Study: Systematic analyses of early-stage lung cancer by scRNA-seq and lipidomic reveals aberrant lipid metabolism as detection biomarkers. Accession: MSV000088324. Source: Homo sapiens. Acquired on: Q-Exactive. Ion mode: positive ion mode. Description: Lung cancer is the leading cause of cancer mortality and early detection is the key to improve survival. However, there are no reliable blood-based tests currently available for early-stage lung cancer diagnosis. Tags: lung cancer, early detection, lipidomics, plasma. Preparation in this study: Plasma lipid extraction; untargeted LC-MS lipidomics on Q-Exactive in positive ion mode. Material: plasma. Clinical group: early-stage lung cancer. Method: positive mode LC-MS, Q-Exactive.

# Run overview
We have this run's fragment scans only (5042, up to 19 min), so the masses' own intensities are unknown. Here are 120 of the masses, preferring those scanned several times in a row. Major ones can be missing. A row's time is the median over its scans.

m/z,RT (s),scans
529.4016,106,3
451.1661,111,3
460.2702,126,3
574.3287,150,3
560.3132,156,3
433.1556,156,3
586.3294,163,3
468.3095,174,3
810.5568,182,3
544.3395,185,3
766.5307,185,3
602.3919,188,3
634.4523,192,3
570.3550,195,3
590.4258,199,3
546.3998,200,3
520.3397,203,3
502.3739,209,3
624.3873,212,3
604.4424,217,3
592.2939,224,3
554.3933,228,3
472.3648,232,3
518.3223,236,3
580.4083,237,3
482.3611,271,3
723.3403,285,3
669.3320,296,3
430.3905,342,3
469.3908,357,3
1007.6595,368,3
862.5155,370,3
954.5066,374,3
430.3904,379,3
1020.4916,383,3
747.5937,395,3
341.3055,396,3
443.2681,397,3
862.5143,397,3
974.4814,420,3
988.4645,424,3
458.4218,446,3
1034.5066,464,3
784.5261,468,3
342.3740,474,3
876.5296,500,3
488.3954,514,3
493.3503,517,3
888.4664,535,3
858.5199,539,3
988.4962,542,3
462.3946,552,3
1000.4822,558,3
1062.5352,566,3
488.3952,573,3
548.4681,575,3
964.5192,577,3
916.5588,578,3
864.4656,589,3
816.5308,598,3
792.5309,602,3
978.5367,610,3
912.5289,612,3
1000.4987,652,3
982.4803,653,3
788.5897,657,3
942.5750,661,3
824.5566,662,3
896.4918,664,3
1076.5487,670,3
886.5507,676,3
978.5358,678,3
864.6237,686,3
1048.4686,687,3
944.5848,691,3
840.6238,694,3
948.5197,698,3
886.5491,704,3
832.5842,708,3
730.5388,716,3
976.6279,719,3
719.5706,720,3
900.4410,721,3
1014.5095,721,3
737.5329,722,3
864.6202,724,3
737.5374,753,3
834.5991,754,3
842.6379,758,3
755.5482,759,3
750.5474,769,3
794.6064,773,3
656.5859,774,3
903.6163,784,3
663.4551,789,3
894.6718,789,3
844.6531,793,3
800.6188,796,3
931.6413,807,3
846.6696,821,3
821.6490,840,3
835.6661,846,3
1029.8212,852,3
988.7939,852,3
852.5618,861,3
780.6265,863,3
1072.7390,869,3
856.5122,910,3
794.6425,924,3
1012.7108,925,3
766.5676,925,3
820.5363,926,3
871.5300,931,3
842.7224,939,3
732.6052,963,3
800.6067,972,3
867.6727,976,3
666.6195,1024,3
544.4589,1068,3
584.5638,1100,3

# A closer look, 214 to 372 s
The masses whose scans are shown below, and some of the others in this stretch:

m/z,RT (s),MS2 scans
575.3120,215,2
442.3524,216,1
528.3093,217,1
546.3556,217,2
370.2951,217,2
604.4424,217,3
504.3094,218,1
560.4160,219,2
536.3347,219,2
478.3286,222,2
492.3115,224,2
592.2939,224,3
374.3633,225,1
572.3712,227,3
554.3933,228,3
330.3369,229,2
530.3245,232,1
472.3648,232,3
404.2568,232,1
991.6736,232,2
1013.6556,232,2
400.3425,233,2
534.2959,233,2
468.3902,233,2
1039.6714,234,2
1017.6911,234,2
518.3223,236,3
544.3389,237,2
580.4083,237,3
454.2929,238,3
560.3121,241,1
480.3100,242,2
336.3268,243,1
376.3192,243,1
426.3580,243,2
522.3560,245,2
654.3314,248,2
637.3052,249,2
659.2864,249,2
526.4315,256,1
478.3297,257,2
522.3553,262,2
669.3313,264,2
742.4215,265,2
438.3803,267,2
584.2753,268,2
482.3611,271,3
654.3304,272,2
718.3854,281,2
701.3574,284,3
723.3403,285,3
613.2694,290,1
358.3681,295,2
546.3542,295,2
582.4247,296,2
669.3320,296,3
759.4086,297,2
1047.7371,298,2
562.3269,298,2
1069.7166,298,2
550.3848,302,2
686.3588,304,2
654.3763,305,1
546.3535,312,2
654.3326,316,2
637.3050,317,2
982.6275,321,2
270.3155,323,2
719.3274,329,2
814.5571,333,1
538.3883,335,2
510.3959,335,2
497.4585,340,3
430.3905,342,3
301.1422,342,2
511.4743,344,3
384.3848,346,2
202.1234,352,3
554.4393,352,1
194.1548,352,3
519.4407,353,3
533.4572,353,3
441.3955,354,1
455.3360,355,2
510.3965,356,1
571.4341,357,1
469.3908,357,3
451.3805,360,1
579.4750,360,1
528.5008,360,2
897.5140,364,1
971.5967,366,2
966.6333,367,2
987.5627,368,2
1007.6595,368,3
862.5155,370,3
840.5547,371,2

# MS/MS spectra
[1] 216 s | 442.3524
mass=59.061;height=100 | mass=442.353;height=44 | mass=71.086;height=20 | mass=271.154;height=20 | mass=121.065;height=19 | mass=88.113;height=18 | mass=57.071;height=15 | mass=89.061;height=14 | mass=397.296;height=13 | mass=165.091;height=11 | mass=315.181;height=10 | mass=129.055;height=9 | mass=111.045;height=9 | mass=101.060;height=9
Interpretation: Ion formula C25H48NO5+; adduct and structure open. A better scan would help confirm this. (p = 0.92).
Fragment ions: 57.071 C4H9+ | 71.086 C5H11+ | 101.060 C5H9O2+ | 111.045 C6H7O2+ | 121.065 C8H9O+ | 129.055 C6H9O3+ | 165.091 C10H13O2+ | 271.154 C14H23O5+ (loss of C11H25N) | 397.296 C23H41O5+ (loss of C2H7N) | 442.353 C25H48NO5+ precursor

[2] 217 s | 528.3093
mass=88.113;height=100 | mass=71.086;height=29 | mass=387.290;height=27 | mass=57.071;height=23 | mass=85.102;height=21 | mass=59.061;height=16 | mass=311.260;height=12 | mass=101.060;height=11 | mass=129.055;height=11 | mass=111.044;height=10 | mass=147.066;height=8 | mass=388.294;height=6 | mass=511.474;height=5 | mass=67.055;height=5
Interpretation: A weak lead: LPE 22:5, C27H46NO7P, [M+H]+. (p = 0.52).
Fragment ions: 57.071 C4H9+ | 67.055 C5H7+ | 71.086 C5H11+ | 85.102 C6H13+ | 88.113 C5H14N+ | 101.060 C5H9O2+ | 111.044 C6H7O2+ | 129.055 C6H9O3+ | 147.066 C6H11O4+ | 311.260 C19H35O3+ | 387.290 C25H39O3+ (loss of C2H8NO4P)

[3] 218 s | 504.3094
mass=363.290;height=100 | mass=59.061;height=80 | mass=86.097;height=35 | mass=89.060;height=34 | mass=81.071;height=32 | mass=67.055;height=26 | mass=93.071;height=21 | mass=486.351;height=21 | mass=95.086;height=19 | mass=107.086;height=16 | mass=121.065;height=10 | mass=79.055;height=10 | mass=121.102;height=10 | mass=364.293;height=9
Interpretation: LPE 20:3, C25H46NO7P, [M+H]+; lysophosphatidylethanolamine by its class-specific fragments. The chain is known only by its carbons and double bonds.
Fragment ions: 67.055 C5H7+ | 79.055 C6H7+ | 81.071 C6H9+ | 93.071 C7H9+ | 95.086 C7H11+ | 107.086 C8H11+ | 121.065 C8H9O+ | 121.102 C9H13+ | 363.290 C23H39O3+ (loss of C2H8NO4P)

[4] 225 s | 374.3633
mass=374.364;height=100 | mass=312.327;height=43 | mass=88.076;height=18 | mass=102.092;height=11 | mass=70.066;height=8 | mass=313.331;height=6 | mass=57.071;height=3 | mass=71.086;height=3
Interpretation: Ion formula C22H48NO3+; adduct and structure open. (p = 1.00).
Fragment ions: 57.071 C4H9+ | 70.066 C4H8N+ | 71.086 C5H11+ | 88.076 C4H10NO+ | 102.092 C5H12NO+ | 312.327 C20H42NO+ (loss of C2H6O2) | 374.364 C22H48NO3+ precursor

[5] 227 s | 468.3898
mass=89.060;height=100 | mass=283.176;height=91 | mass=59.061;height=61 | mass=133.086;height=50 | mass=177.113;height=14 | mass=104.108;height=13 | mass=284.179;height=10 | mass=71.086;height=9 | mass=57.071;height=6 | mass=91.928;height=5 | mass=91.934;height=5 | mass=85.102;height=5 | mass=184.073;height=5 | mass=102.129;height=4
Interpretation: C24H54NO7+; most likely C24H50O7 as [M+NH4]+. No structure assigned. (p = 0.98). Class: Organooxygen compounds.
Structure candidates for C24H50O7 [M+NH4]+, most likely first: Hexaethylene glycol monododecyl ether, CCCCCCCCCCCCOCCOCCOCCOCCOCCOCCO, p=0.18 | CCCCCCCCCCC(C)OCCOCCOCCOCCOCCOCCO (in silico), p=0.05 | CC(C)CC(C)CC(CC(C)C)OCCOCCOCCOCCOCCOCCO, p=0.04 | other, p=0.73
Fragment ions: 57.071 C4H9+ | 71.086 C5H11+ | 85.102 C6H13+ | 283.176 C12H27O7+ (loss of C12H27N)

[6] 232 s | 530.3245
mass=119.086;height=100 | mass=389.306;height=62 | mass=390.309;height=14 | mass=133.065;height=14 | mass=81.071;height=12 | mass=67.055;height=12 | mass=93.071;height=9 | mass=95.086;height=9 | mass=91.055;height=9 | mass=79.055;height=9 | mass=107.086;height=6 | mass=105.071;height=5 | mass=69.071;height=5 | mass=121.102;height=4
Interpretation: lysophosphatidylethanolamine; LPE 22:4; C27H48NO7P; [M+H]+.
Fragment ions: 67.055 C5H7+ | 69.071 C5H9+ | 79.055 C6H7+ | 81.071 C6H9+ | 91.055 C7H7+ | 93.071 C7H9+ | 95.086 C7H11+ | 105.071 C8H9+ | 107.086 C8H11+ | 119.086 C9H11+ | 121.102 C9H13+ | 133.065 C9H9O+ | 389.306 C25H41O3+ (loss of C2H8NO4P)

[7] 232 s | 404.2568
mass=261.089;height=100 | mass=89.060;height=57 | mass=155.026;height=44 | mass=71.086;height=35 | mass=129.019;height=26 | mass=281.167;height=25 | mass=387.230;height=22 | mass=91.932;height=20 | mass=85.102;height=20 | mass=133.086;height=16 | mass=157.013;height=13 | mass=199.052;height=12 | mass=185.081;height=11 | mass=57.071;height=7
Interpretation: C21H39ClNO4+; most likely C21H35ClO4 as [M+NH4]+. No structure assigned. (p = 0.94).
Structure candidates for C21H35ClO4 [M+NH4]+, most likely first: 2-[2-[2-(2-chloro-4-nonylphenoxy)ethoxy]ethoxy]ethanol, CCCCCCCCCc1ccc(OCCOCCOCCO)c(Cl)c1, p=0.08 | CCCCCCC(C)(C)c1ccc(OCCOCCOCCO)c(Cl)c1 (in silico), p=0.08 | other, p=0.84
Fragment ions: 57.071 C4H9+ | 71.086 C5H11+ | 85.102 C6H13+ | 129.019 C5H5O4+ | 155.026 C8H8ClO+ | 185.081 C9H13O4+ | 199.052 C10H12ClO2+ | 261.089 C12H18ClO4+ (loss of C9H21N) | 387.230 C21H36ClO4+ (loss of NH3)

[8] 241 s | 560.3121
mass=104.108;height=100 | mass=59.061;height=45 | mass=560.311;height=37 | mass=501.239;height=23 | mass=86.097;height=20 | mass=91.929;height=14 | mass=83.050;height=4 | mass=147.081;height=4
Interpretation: Probably LPC 18:1, C26H52NO7P, as [M+K]+. (p = 0.75).
Fragment ions: 83.050 C5H7O+ | 86.097 C5H12N+ | 104.108 C5H14NO+ | 147.081 C10H11O+ | 501.239 C23H43KO7P+ (loss of C3H9N) | 560.311 C26H52KNO7P+ precursor

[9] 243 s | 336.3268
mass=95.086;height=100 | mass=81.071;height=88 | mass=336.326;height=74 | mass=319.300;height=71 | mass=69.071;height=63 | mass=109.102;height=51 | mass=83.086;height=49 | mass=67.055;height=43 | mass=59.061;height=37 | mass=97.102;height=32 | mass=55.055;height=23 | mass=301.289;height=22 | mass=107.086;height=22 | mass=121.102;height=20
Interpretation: A weak lead: FA 22:2 amide, C22H41NO, [M+H]+. (p = 0.91).
Fragment ions: 55.055 C4H7+ | 67.055 C5H7+ | 69.071 C5H9+ | 81.071 C6H9+ | 83.086 C6H11+ | 95.086 C7H11+ | 97.102 C7H13+ | 107.086 C8H11+ | 109.102 C8H13+ | 121.102 C9H13+ | 301.289 C22H37+ (loss of H2O + NH3) | 319.300 C22H39O+ (loss of NH3) | 336.326 C22H42NO+ precursor

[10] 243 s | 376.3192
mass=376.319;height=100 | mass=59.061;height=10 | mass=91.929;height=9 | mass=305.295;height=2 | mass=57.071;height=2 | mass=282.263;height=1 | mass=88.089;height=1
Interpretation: Fragments with one fitting formula: 59.061 C2H7N2+, 57.071 C4H9+. No formula scored well. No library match.

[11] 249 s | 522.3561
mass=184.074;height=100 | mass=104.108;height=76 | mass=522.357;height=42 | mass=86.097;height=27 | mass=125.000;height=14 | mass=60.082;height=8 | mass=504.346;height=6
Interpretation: Elutes with scan 8, and the two masses fit one molecule, C26H52NO7P, as [M+K]+ there and [M+H]+ here. Level 3: LPC 18:1 | C26H52NO7P | [M+H]+. The chain is known only by its carbons and double bonds.
Fragment ions: 60.082 C3H10N+ | 86.097 C5H12N+ | 104.108 C5H14NO+ | 125.000 C2H6O4P+ | 504.346 C26H51NO6P+ (loss of H2O) | 522.357 C26H53NO7P+ precursor

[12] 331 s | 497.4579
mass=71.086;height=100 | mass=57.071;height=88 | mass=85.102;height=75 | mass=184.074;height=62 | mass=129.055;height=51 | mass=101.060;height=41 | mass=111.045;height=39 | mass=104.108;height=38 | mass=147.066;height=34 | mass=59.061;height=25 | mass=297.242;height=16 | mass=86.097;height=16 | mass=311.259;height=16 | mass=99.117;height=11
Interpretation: Fragments with one fitting formula: 104.108 C5H14NO+, 99.117 C7H15+, 86.097 C5H12N+, 85.102 C6H13+, 71.086 C5H11+, 59.061 C2H7N2+, 57.071 C4H9+. No formula scored well. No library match.

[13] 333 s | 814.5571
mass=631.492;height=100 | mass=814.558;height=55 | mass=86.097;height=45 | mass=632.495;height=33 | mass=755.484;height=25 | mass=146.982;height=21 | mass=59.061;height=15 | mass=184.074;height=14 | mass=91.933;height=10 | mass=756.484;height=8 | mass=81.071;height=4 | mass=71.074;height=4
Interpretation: Probably PC 34:1;O2, C42H82NO10P, as [M+Na]+. (p = 0.79).
Fragment ions: 81.071 C6H9+ | 86.097 C5H12N+ | 146.982 C2H5NaO4P+ | 755.484 C39H73NaO10P+ (loss of C3H9N) | 814.558 C42H82NNaO10P+ precursor

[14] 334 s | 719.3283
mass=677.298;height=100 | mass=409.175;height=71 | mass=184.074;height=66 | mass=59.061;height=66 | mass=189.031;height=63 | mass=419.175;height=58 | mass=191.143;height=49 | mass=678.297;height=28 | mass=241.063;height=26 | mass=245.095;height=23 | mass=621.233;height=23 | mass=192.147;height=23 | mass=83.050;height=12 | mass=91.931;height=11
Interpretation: Fragments with one fitting formula: 59.061 C2H7N2+. No formula scored well. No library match.

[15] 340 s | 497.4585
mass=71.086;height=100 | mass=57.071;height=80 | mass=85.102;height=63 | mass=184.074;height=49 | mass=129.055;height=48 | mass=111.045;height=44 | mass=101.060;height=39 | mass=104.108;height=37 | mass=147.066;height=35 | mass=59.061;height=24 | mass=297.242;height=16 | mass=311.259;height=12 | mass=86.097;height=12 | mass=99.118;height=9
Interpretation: Fragments with one fitting formula: 104.108 C5H14NO+, 99.118 C7H15+, 86.097 C5H12N+, 85.102 C6H13+, 71.086 C5H11+, 59.061 C2H7N2+, 57.071 C4H9+. No formula scored well. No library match.

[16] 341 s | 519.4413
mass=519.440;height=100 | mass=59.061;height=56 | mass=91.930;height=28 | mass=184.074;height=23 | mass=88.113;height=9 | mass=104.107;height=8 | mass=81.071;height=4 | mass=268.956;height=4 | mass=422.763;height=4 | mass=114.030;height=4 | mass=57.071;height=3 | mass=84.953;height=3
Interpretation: Fragments with one fitting formula: 104.107 C5H14NO+, 88.113 C5H14N+, 81.071 C6H9+, 59.061 C2H7N2+, 57.071 C4H9+. No formula scored well. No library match.

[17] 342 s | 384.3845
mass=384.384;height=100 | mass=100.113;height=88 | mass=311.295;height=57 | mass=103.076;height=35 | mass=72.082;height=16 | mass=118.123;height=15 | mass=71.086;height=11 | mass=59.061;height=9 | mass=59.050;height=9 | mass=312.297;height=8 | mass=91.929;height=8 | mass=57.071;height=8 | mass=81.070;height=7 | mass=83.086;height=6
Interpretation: [M+H]+ of C24H49NO2; a weak lead is Diethylaminoethyl stearate, CCCCCCCCCCCCCCCCCC(=O)OCCN(CC)CC or something close to it. (p = 0.59). Class: Fatty Acyls.
Fragment ions: 57.071 C4H9+ | 59.050 C3H7O+ | 71.086 C5H11+ | 72.082 C4H10N+ | 81.070 C6H9+ | 83.086 C6H11+ | 100.113 C6H14N+ | 103.076 C5H11O2+ | 118.123 C6H16NO+ | 311.295 C20H39O2+ (loss of C4H11N) | 384.384 C24H50NO2+ precursor

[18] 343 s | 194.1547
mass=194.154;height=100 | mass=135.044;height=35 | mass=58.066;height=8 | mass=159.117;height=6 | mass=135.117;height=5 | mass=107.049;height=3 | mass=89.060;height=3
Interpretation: C12H20NO+; most likely C12H19NO as [M+H]+. No structure assigned.

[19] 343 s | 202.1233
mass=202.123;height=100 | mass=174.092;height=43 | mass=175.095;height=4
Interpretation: Tentatively 6-ethoxy-2,4-dimethylquinoline, CCOc1ccc2nc(C)cc(C)c2c1 (C13H15NO, [M+H]+). (p = 0.66).
Structure candidates for C13H15NO [M+H]+, most likely first: 6-ethoxy-2,4-dimethylquinoline, CCOc1ccc2nc(C)cc(C)c2c1, p=0.66 | other, p=0.34
Fragment ions: 174.092 C11H12NO+ (loss of C2H4) | 202.123 C13H16NO+ precursor

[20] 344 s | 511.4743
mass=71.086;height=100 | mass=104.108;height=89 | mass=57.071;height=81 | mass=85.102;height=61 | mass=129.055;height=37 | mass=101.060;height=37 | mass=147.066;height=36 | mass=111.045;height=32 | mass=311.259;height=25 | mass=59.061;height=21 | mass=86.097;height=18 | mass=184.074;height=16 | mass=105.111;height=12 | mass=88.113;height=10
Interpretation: Fragments with one fitting formula: 104.108 C5H14NO+, 88.113 C5H14N+, 86.097 C5H12N+, 85.102 C6H13+, 71.086 C5H11+, 59.061 C2H7N2+, 57.071 C4H9+. No formula scored well. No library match.

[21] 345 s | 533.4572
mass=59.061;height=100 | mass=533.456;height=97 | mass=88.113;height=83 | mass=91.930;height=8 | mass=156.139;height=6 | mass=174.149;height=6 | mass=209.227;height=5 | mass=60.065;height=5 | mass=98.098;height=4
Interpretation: Ion formula C32H62NaO4+; adduct and structure open. This ion alone may not settle the call. Much of the strong signal is not assigned to this ion.

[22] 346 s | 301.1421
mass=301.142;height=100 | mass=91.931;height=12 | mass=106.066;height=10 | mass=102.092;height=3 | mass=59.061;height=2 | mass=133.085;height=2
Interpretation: Fragments with one fitting formula: 106.066 C7H8N+, 59.061 C2H7N2+. No formula scored well. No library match.

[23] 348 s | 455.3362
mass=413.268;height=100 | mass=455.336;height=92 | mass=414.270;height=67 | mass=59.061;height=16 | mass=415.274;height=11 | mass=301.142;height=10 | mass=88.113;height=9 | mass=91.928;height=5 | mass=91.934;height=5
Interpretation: Fragments with one fitting formula: 88.113 C5H14N+, 59.061 C2H7N2+. No formula scored well. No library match.

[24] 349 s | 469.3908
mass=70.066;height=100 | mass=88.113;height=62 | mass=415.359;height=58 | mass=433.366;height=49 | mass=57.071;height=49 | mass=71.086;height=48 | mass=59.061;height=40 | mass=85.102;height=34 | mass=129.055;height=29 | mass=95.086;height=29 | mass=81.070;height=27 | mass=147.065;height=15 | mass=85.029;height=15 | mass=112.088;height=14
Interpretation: Fragments with one fitting formula: 95.086 C7H11+, 88.113 C5H14N+, 85.102 C6H13+, 85.029 C4H5O2+, 81.070 C6H9+, 71.086 C5H11+, 70.066 C4H8N+, 59.061 C2H7N2+, 57.071 C4H9+. No formula scored well. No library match.

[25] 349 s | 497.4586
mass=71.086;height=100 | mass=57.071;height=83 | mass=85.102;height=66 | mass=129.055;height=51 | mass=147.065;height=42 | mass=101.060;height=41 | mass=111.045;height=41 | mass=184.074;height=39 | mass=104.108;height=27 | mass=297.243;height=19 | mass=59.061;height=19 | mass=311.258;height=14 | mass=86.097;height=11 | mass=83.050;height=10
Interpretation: Fragments with one fitting formula: 104.108 C5H14NO+, 86.097 C5H12N+, 85.102 C6H13+, 71.086 C5H11+, 59.061 C2H7N2+, 57.071 C4H9+. No formula scored well. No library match.

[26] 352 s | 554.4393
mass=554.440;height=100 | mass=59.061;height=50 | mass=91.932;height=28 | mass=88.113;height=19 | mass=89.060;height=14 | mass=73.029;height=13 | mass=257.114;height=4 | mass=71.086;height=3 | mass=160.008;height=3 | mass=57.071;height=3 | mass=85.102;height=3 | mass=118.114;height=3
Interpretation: Fragments with one fitting formula: 89.060 C4H9O2+, 88.113 C5H14N+, 85.102 C6H13+, 73.029 C3H5O2+, 71.086 C5H11+, 59.061 C2H7N2+, 57.071 C4H9+. No formula scored well. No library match.

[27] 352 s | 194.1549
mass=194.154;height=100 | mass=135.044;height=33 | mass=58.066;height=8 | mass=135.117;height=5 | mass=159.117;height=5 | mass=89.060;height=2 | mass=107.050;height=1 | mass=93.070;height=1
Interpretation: C12H20NO+; most likely C12H19NO as [M+H]+. No structure assigned.

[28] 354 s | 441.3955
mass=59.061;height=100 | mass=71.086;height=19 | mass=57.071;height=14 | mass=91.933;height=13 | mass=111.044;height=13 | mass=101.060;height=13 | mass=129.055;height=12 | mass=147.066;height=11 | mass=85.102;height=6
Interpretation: C27H53O4+; most likely C27H52O4 as [M+H]+. No structure assigned. Much of the strong signal is not assigned to this ion.

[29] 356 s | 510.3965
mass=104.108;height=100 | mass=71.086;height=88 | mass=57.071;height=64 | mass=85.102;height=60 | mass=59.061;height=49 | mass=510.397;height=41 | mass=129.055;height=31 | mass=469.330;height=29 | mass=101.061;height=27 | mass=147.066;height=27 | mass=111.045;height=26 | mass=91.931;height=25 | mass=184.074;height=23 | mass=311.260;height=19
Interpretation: Fragments with one fitting formula: 104.108 C5H14NO+, 85.102 C6H13+, 71.086 C5H11+, 59.061 C2H7N2+, 57.071 C4H9+. No formula scored well. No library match.

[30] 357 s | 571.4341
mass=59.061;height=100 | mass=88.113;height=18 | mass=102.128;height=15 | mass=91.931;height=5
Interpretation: Fragments with one fitting formula: 102.128 C6H16N+, 88.113 C5H14N+, 59.061 C2H7N2+. No formula scored well. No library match.

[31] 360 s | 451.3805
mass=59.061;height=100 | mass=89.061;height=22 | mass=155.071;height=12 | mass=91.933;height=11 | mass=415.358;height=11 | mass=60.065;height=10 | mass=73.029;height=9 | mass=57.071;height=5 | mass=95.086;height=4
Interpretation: Ion formula probably C24H52NO6+. What was isolated is the M+1 isotope of that ion.

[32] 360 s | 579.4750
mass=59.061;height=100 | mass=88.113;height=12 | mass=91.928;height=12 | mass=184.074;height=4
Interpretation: Fragments with one fitting formula: 88.113 C5H14N+, 59.061 C2H7N2+. Ranked ion formulas (unconfirmed): C34H63N2O5+, score 0.14. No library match.

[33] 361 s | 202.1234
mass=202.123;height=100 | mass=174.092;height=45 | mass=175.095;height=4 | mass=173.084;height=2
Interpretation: Tentatively 6-ethoxy-2,4-dimethylquinoline, CCOc1ccc2nc(C)cc(C)c2c1 (C13H15NO, [M+H]+). (p = 0.66).
Structure candidates for C13H15NO [M+H]+, most likely first: 6-ethoxy-2,4-dimethylquinoline, CCOc1ccc2nc(C)cc(C)c2c1, p=0.66 | other, p=0.34
Fragment ions: 174.092 C11H12NO+ (loss of C2H4) | 202.123 C13H16NO+ precursor

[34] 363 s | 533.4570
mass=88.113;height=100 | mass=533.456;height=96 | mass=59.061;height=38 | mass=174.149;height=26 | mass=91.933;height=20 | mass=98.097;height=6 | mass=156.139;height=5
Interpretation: Ion formula C32H62NaO4+; adduct and structure open. This ion alone may not settle the call. Much of the strong signal is not assigned to this ion.

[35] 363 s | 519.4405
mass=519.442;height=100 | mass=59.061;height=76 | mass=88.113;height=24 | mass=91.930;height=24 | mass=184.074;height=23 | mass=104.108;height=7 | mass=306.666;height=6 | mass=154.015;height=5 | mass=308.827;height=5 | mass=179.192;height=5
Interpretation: Ion formula C31H60NaO4+; adduct and structure open. This ion alone may not settle the call. Much of the strong signal is not assigned to this ion.

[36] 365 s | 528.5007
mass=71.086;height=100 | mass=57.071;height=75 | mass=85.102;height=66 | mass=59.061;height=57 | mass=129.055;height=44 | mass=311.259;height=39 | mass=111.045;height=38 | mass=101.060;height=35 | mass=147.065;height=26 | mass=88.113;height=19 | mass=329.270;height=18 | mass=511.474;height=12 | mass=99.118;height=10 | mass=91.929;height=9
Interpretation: C32H66NO4+; most likely C32H62O4 as [M+NH4]+. No structure assigned. (p = 0.90).
Structure candidates for C32H62O4 [M+NH4]+, most likely first: bis(11-methyldodecyl) hexanedioate, CC(C)CCCCCCCCCCOC(=O)CCCCC(=O)OCCCCCCCCCCC(C)C, p=0.16 | ditridecyl hexanedioate, CCCCCCCCCCCCCOC(=O)CCCCC(=O)OCCCCCCCCCCCCC, p=0.12 | other, p=0.72
Fragment ions: 57.071 C4H9+ | 71.086 C5H11+ | 85.102 C6H13+ | 99.118 C7H15+ | 101.060 C5H9O2+ | 111.045 C6H7O2+ | 129.055 C6H9O3+ | 147.065 C6H11O4+ | 329.270 C19H37O4+ (loss of C13H29N) | 511.474 C32H63O4+ (loss of NH3)

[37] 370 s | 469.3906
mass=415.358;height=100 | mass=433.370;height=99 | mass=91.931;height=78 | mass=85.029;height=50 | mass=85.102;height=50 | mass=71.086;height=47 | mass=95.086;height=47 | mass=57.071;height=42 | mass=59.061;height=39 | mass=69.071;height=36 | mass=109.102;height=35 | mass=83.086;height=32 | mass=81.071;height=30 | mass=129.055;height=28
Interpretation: Ion formula probably C28H53O5+. A better scan would help confirm this. (p = 0.62).
Fragment ions: 57.071 C4H9+ | 69.071 C5H9+ | 71.086 C5H11+ | 81.071 C6H9+ | 83.086 C6H11+ | 85.029 C4H5O2+ | 85.102 C6H13+ | 95.086 C7H11+ | 109.102 C8H13+ | 129.055 C6H9O3+ | 415.358 C28H47O2+ (loss of 3 H2O) | 433.370 C28H49O3+ (loss of 2 H2O)

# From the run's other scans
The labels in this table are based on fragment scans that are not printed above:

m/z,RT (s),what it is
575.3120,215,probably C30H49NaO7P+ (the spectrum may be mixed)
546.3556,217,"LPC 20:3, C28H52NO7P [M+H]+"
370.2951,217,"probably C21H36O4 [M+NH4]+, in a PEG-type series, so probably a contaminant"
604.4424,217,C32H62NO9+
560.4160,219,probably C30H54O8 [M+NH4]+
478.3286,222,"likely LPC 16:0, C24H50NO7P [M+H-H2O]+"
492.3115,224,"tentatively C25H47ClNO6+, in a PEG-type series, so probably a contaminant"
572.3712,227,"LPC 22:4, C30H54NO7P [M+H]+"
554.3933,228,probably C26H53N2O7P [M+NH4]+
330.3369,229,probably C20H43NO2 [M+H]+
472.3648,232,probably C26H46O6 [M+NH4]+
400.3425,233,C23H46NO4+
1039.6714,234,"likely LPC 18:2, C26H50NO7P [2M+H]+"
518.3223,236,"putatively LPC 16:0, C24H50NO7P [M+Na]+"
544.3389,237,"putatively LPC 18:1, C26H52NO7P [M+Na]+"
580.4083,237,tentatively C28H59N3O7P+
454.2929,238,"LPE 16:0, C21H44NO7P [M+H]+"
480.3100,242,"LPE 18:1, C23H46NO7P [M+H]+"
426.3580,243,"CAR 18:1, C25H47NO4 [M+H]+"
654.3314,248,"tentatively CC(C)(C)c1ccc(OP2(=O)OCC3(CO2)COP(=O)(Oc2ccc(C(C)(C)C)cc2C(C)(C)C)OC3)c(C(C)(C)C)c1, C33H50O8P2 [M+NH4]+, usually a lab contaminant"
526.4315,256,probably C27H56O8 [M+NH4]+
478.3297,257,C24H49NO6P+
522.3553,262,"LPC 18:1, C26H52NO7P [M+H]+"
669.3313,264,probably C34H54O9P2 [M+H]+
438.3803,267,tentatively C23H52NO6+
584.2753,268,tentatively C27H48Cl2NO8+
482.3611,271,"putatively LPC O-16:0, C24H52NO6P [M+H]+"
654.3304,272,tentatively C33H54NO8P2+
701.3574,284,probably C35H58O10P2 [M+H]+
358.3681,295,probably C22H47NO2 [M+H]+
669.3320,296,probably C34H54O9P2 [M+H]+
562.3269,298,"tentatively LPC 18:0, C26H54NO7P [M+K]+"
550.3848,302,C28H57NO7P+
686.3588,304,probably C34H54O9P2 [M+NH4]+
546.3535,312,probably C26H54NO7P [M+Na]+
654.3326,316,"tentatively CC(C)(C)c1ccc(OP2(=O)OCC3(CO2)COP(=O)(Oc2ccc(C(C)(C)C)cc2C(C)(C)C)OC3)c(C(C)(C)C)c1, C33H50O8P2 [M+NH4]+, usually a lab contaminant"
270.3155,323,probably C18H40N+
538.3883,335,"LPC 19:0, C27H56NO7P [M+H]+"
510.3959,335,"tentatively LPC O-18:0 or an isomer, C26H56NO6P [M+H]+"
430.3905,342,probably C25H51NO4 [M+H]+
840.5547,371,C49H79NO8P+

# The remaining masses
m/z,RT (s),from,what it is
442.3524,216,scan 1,probably C25H48NO5+
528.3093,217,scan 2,"tentatively LPE 22:5, C27H46NO7P [M+H]+"
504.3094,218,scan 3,"LPE 20:3, C25H46NO7P [M+H]+"
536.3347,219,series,"likely an ethoxylated polymer, in a series with steps of C2H4O"
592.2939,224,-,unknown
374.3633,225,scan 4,C22H48NO3+
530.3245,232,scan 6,"LPE 22:4, C27H48NO7P [M+H]+"
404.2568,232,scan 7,"probably C21H35ClO4 [M+NH4]+, in a PEG-type series, so probably a contaminant"
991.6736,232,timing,probably [2M+H]+ of the molecule that gives 518.3223 (putatively LPC 16:0)
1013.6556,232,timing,probably [2M+Na]+ of the molecule that gives 518.3223 (putatively LPC 16:0)
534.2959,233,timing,probably [M+K]+ of the molecule that gives 518.3223 (putatively LPC 16:0)
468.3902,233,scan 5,probably C24H50O7 [M+NH4]+
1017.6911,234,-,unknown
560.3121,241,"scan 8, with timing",probably [M+K]+ of the molecule that gives 522.3560 (LPC 18:1)
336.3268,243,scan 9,"tentatively FA 22:2 amide, C22H41NO [M+H]+, usually a lab contaminant"
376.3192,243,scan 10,unknown
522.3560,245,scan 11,"LPC 18:1, C26H52NO7P [M+H]+"
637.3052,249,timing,"probably [M+H]+ of the molecule that gives 654.3314 (C33H50O8P2), usually a lab contaminant"
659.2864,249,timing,"probably [M+Na]+ of the molecule that gives 654.3314 (C33H50O8P2), usually a lab contaminant"
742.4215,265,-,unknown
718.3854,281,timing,probably [M+NH4]+ of the molecule that gives 701.3574 (C35H58O10P2)
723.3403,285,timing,probably [M+Na]+ of the molecule that gives 701.3574 (C35H58O10P2)
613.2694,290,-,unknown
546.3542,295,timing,probably [M+Na]+ of the molecule that gives 562.3269 (tentatively LPC 18:0)
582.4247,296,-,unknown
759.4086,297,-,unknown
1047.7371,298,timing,probably [2M+H]+ of the molecule that gives 562.3269 (tentatively LPC 18:0)
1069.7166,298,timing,probably [2M+Na]+ of the molecule that gives 562.3269 (tentatively LPC 18:0)
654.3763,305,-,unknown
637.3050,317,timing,"probably [M+H]+ of the molecule that gives 654.3326 (C33H50O8P2), usually a lab contaminant"
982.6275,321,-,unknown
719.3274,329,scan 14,unknown
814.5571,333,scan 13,"likely PC 34:1;O2, C42H82NO10P [M+Na]+"
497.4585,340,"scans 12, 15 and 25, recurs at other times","unknown (perhaps background, or a peak's tail)"
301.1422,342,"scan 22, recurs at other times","unknown (perhaps background, or a peak's tail)"
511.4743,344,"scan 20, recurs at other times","unknown (perhaps background, or a peak's tail)"
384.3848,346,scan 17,"tentatively Diethylaminoethyl stearate or an isomer, C24H49NO2 [M+H]+, usually a lab contaminant"
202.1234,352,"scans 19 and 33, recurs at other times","tentatively 6-ethoxy-2,4-dimethylquinoline, C13H15NO [M+H]+ (perhaps background, or a peak's tail)"
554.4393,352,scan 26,unknown
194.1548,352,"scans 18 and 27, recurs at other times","probably C12H19NO [M+H]+ (perhaps background, or a peak's tail)"
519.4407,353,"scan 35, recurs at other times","probably C31H60NaO4+ (the spectrum may be mixed) (perhaps background, or a peak's tail)"
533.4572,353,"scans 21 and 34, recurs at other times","probably C32H62NaO4+ (the spectrum may be mixed) (perhaps background, or a peak's tail)"
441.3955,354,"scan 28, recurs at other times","probably C27H52O4 [M+H]+ (the spectrum may be mixed) (perhaps background, or a peak's tail)"
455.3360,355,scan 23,unknown
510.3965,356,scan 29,unknown
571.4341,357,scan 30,unknown
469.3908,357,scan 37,tentatively C28H53O5+
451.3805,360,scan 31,perhaps an isotope peak of C24H52NO6+
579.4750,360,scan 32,unknown
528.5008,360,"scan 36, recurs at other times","probably C32H62O4 [M+NH4]+ (perhaps background, or a peak's tail)"
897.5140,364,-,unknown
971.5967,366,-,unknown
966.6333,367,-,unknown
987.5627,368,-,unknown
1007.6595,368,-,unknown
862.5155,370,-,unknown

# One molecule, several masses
- At 236 s, 4 masses probably come from one molecule, putatively LPC 16:0 (C24H50NO7P): 518.3223 [M+Na]+, 534.2959 [M+K]+, 991.6736 [2M+H]+ and 1013.6556 [2M+Na]+.
- At 245 s, 2 masses probably come from one molecule, LPC 18:1 (C26H52NO7P): 522.3560 [M+H]+ and 560.3121 [M+K]+.
- At 248 s, 3 masses probably come from one molecule, tentatively CC(C)(C)c1ccc(OP2(=O)OCC3(CO2)COP(=O)(Oc2ccc(C(C)(C)C)cc2C(C)(C)C)OC3)c(C(C)(C)C)c1 (C33H50O8P2), usually a lab contaminant: 654.3314 [M+NH4]+, 637.3052 [M+H]+ and 659.2864 [M+Na]+.
- At 284 s, 3 masses probably come from one molecule, C35H58O10P2: 701.3574 [M+H]+, 723.3403 [M+Na]+ and 718.3854 [M+NH4]+.
- At 298 s, 4 masses probably come from one molecule, tentatively LPC 18:0 (C26H54NO7P): 562.3269 [M+K]+, 546.3542 [M+Na]+, 1047.7371 [2M+H]+ and 1069.7166 [2M+Na]+.
- At 316 s, 2 masses probably come from one molecule, tentatively CC(C)(C)c1ccc(OP2(=O)OCC3(CO2)COP(=O)(Oc2ccc(C(C)(C)C)cc2C(C)(C)C)OC3)c(C(C)(C)C)c1 (C33H50O8P2), usually a lab contaminant: 654.3326 [M+NH4]+ and 637.3050 [M+H]+.